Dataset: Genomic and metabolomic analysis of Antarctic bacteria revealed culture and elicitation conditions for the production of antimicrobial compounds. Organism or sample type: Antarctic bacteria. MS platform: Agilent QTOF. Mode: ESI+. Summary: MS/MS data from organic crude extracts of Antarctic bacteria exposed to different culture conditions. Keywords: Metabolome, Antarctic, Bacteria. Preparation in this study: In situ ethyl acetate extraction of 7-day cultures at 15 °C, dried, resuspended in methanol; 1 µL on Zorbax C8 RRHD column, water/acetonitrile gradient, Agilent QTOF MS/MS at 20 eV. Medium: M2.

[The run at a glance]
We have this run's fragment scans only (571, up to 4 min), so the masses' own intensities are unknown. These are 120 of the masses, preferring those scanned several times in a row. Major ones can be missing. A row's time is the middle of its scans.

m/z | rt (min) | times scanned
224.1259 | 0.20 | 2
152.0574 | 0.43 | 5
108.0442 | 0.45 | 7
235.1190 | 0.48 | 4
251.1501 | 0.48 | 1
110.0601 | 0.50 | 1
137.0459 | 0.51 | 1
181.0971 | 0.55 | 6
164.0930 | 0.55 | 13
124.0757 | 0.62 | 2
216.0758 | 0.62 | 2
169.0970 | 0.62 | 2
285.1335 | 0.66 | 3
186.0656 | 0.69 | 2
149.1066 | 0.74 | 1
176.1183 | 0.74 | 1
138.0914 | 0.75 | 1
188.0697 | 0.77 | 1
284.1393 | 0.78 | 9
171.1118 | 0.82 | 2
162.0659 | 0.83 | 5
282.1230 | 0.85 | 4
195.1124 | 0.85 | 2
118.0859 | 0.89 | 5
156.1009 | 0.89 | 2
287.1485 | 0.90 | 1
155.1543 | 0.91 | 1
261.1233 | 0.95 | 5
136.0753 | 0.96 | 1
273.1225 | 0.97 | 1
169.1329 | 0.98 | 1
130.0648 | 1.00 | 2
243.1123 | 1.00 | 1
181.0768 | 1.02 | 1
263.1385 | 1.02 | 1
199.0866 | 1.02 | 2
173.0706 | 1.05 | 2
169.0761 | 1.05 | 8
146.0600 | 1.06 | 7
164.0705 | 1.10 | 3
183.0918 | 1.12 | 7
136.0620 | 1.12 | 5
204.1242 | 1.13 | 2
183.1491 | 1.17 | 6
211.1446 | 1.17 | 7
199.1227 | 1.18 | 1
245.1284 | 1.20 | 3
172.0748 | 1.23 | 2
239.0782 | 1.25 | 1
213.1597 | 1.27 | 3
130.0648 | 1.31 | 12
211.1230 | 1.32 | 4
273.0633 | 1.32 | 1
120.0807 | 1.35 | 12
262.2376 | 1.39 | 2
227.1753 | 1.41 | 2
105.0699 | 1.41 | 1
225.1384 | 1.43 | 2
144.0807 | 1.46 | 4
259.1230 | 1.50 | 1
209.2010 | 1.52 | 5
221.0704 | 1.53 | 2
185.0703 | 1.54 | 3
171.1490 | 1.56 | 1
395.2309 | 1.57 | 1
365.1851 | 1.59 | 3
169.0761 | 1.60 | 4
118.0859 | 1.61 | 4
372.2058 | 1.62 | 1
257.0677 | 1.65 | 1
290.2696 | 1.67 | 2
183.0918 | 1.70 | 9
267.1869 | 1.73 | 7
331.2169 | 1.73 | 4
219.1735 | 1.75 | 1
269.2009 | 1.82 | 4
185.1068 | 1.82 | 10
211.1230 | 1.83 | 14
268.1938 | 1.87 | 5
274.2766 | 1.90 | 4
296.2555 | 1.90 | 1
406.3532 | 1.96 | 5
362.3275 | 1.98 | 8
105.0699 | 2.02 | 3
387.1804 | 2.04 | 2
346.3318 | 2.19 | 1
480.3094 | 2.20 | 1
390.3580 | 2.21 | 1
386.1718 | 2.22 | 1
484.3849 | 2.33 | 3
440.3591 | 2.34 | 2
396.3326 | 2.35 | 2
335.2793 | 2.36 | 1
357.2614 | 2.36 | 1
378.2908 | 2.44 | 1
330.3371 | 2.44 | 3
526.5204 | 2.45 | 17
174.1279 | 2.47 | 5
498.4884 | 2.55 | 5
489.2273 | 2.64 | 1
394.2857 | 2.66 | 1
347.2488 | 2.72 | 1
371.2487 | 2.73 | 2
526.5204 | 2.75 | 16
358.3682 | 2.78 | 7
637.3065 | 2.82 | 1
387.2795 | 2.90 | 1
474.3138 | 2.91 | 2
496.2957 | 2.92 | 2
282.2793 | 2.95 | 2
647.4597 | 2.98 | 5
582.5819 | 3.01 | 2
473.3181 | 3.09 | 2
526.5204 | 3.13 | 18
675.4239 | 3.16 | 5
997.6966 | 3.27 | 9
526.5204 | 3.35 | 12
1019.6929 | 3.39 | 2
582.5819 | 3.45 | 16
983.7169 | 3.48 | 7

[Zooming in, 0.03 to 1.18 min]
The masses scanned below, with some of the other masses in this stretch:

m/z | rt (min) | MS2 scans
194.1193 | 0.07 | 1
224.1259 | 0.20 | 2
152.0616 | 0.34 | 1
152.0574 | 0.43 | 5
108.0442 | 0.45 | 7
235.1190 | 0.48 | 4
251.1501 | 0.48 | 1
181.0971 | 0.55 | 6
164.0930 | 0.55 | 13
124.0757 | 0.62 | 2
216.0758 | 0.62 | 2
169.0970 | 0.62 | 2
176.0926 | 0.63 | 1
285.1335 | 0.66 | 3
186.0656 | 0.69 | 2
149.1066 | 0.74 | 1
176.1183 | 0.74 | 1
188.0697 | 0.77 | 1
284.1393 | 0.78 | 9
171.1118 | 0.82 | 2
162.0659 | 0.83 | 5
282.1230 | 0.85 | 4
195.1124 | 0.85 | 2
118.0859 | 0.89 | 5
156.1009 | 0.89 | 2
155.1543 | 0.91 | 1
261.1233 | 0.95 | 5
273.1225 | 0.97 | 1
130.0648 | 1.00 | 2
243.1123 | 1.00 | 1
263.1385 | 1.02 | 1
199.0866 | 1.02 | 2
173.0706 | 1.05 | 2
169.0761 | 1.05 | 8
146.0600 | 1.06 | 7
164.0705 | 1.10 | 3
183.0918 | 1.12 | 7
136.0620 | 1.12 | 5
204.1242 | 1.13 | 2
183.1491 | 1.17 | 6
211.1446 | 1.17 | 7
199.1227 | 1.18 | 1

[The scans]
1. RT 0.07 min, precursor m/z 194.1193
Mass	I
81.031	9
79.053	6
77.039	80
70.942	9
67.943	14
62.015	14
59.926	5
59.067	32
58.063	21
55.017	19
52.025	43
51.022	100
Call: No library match. Formula: undetermined. By mass alone: 77.039 C6H5+.

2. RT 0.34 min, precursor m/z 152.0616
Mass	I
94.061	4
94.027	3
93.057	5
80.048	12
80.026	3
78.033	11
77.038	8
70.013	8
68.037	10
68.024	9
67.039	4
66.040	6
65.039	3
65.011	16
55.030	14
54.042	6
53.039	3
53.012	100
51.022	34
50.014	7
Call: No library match. Formula candidates: C7H7FN3+ 0.23.

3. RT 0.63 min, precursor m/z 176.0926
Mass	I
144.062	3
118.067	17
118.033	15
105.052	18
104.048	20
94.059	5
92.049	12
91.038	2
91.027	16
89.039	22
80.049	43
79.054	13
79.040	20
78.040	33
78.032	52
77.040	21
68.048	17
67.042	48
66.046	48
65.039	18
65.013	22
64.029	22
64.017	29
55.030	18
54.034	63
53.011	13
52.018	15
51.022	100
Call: Likely formula C8H9N5 ([M+H]+, ion C8H10N5+). A better scan would help confirm this.
Assigned peaks: m/z 51.022 C4H3+ | m/z 52.018 C3H2N+ | m/z 54.034 C3H4N+ | m/z 55.030 C2H3N2+ | m/z 64.017 C4H2N+ | m/z 65.013 C3HN2+ | m/z 65.039 C5H5+ | m/z 80.049 C5H6N+ (C3H4N4 lost) | m/z 92.049 C6H6N+ (C2H4N4 lost)

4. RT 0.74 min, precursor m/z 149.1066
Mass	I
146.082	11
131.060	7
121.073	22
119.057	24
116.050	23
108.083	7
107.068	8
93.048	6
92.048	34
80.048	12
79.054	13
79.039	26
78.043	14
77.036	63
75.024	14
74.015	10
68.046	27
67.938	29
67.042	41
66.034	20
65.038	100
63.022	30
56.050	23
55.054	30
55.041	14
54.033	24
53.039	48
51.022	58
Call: Likely formula C9H12N2 ([M+H]+, ion C9H13N2+).
Assigned peaks: m/z 51.022 C4H3+ (C5H10N2 lost) | m/z 53.039 C4H5+ (C5H8N2 lost) | m/z 54.033 C3H4N+ (C6H9N lost) | m/z 55.054 C4H7+ (C5H6N2 lost) | m/z 56.050 C3H6N+ (C6H7N lost) | m/z 63.022 C5H3+ (C4H10N2 lost) | m/z 65.038 C5H5+ (C4H8N2 lost) | m/z 66.034 C4H4N+ (C5H9N lost) | m/z 79.054 C6H7+ (C3H6N2 lost) | m/z 80.048 C5H6N+ (C4H7N lost) | m/z 92.048 C6H6N+ (C3H7N lost)

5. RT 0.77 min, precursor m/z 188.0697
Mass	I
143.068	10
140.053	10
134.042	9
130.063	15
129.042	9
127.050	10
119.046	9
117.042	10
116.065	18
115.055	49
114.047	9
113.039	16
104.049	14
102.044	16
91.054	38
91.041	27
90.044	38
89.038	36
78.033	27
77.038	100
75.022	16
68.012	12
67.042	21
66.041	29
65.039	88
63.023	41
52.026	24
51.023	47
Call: Composition C11H10NO2+; not identified further.
Assigned peaks: m/z 51.023 C4H3+ | m/z 63.023 C5H3+ | m/z 65.039 C5H5+ | m/z 68.012 C3H2NO+ | m/z 77.038 C6H5+ | m/z 78.033 C5H4N+ | m/z 89.038 C7H5+ (C4H5NO2 lost) | m/z 91.054 C7H7+ (C4H3NO2 lost) | m/z 104.049 C7H6N+ (C4H4O2 lost) | m/z 113.039 C9H5+ (C2H5NO2 lost) | m/z 115.055 C9H7+ (C2H3NO2 lost) | m/z 130.063 C9H8N+ (C2H2O2 lost)

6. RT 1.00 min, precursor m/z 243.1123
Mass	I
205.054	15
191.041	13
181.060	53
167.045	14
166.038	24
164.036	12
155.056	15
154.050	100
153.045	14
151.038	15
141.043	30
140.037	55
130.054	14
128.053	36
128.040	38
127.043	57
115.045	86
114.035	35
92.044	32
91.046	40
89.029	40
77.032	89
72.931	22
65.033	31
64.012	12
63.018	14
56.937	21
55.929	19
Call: Best ion formula, uncertain: C14H15N2O2+. Another ion of the same compound would help confirm this. Some main peaks are unassigned, so the spectrum may be mixed.

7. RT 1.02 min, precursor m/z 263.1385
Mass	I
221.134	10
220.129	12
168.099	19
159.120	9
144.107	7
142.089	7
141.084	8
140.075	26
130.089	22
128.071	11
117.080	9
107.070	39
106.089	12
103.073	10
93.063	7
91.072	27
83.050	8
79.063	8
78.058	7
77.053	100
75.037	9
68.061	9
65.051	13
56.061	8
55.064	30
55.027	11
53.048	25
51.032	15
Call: Composition C14H19N2O3+; not identified further. A better scan would help confirm this. Some main peaks are unassigned, so the spectrum may be mixed.

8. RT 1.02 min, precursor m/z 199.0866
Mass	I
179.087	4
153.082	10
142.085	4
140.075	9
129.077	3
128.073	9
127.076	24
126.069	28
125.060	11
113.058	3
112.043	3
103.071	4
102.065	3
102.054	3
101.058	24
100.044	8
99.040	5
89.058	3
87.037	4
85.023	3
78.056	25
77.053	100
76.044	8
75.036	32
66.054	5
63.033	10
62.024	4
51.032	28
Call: Composition C12H11N2O+; not identified further. A better scan would help confirm this. Some main peaks are unassigned, so the spectrum may be mixed.

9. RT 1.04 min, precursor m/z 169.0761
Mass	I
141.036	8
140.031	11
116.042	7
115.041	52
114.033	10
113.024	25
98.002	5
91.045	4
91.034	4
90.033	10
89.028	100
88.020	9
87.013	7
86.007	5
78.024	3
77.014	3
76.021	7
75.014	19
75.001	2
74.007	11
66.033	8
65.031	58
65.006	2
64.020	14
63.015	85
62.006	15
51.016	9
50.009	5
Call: Composition C11H9N2+; not identified further. A better scan would help confirm this. Some main peaks are unassigned, so the spectrum may be mixed.

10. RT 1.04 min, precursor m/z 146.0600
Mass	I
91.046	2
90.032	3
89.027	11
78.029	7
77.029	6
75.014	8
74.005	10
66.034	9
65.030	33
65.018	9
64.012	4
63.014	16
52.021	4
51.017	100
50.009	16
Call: Composition C9H8NO+; not identified further. Some main peaks are unassigned, so the spectrum may be mixed.

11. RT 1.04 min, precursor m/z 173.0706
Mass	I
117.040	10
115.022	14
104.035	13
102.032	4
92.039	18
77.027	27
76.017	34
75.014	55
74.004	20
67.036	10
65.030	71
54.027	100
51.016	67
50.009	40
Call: Composition C10H9N2O+; not identified further. A better scan would help confirm this. Some main peaks are unassigned, so the spectrum may be mixed.

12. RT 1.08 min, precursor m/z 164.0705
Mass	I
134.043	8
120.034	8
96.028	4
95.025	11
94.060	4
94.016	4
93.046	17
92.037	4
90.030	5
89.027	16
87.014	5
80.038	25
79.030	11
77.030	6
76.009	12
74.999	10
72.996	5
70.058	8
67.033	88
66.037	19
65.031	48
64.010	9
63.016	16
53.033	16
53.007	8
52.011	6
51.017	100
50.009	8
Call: Best ion formula, uncertain: C9H10NO2+. A better scan would help confirm this. Some main peaks are unassigned, so the spectrum may be mixed.

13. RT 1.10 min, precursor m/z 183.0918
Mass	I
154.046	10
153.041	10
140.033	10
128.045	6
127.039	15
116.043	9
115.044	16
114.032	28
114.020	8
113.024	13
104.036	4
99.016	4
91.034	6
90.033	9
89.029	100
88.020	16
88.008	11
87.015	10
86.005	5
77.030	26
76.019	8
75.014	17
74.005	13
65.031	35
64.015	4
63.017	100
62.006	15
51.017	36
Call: Best ion formula, uncertain: C12H11N2+. A better scan would help confirm this. Some main peaks are unassigned, so the spectrum may be mixed.

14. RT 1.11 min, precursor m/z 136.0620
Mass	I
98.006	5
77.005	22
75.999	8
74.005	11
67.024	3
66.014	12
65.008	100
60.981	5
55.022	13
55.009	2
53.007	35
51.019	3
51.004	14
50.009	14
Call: Best ion formula, uncertain: C5H6N5+. A better scan would help confirm this. Some main peaks are unassigned, so the spectrum may be mixed.

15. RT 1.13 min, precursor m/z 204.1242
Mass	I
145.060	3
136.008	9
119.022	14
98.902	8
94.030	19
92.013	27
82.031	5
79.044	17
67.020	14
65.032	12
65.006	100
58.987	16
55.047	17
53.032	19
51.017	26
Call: Best ion formula, uncertain: C10H14N5+. A better scan would help confirm this. Some main peaks are unassigned, so the spectrum may be mixed.

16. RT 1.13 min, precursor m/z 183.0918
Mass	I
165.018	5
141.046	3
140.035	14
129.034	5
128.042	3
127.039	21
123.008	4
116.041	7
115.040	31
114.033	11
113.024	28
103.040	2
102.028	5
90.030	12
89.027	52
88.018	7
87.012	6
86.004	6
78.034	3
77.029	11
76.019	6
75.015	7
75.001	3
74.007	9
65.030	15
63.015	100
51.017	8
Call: Best ion formula, uncertain: C12H11N2+. A better scan would help confirm this. Some main peaks are unassigned, so the spectrum may be mixed.

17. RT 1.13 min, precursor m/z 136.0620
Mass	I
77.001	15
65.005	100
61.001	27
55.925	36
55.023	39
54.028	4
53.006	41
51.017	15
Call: Best ion formula, uncertain: C5H6N5+. Some main peaks are unassigned, so the spectrum may be mixed.

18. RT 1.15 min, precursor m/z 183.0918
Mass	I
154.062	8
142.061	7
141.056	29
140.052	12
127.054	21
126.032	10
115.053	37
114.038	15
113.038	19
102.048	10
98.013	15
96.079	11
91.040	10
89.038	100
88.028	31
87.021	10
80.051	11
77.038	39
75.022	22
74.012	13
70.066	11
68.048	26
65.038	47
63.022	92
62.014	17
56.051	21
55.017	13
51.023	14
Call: Tentatively Harman, Cc1nccc2c1[nH]c1ccccc12 (C12H10N2, [M+H]+).
Assigned peaks: m/z 51.023 C4H3+ | m/z 56.051 C3H6N+ | m/z 63.022 C5H3+ | m/z 65.038 C5H5+ | m/z 68.048 C4H6N+ | m/z 77.038 C6H5+ | m/z 80.051 C5H6N+ | m/z 89.038 C7H5+ (C5H6N2 lost) | m/z 113.038 C9H5+ (C3H6N2 lost) | m/z 115.053 C9H7+ (C3H4N2 lost) | m/z 127.054 C10H7+ (C2H4N2 lost)
Possible structures for C12H10N2 [M+H]+ (probability): Harman, Cc1nccc2c1[nH]c1ccccc12 (0.51) | Marinoquinoline A, Cc1nc2ccccc2c2cc[nH]c12 (0.03) | not listed (0.46)

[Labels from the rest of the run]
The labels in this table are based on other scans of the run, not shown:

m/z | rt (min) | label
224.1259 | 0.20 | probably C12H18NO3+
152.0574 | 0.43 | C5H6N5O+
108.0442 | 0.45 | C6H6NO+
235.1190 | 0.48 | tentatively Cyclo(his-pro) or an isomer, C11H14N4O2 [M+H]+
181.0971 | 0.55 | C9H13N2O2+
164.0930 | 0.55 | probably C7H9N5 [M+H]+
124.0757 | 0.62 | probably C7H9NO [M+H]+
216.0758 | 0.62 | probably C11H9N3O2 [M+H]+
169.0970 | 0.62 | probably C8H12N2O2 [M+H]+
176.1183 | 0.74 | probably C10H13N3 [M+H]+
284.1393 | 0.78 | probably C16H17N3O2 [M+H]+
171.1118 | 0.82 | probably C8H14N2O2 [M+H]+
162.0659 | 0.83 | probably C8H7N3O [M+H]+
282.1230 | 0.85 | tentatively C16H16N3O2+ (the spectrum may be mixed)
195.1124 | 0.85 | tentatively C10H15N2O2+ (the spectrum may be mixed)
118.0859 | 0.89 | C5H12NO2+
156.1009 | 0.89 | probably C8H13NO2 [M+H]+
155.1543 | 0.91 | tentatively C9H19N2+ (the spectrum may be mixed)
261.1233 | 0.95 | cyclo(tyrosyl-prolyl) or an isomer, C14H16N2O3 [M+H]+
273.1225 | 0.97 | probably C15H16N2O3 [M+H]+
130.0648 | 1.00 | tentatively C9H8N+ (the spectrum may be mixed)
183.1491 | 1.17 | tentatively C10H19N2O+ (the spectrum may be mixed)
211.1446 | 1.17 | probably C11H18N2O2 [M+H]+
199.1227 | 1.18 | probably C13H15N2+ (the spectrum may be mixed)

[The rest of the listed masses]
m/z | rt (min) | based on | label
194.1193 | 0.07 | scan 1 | unassigned
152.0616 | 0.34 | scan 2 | unassigned
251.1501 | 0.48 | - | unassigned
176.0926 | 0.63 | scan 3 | probably C8H9N5 [M+H]+
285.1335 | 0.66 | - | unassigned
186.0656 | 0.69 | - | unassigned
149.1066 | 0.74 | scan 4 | probably C9H12N2 [M+H]+
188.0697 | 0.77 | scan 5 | C11H10NO2+
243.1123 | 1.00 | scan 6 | tentatively C14H15N2O2+ (the spectrum may be mixed)
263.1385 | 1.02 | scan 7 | probably C14H19N2O3+ (the spectrum may be mixed)
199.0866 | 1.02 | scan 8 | probably C12H11N2O+ (the spectrum may be mixed)
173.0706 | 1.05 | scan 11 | probably C10H9N2O+ (the spectrum may be mixed)
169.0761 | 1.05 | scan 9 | probably C11H9N2+ (the spectrum may be mixed)
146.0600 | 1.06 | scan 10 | probably C9H8NO+ (the spectrum may be mixed)
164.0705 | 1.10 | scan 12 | tentatively C9H10NO2+ (the spectrum may be mixed)
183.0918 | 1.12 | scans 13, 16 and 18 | tentatively Harman, C12H10N2 [M+H]+
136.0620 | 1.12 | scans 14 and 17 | tentatively C5H6N5+ (the spectrum may be mixed)
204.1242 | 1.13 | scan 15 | tentatively C10H14N5+ (the spectrum may be mixed)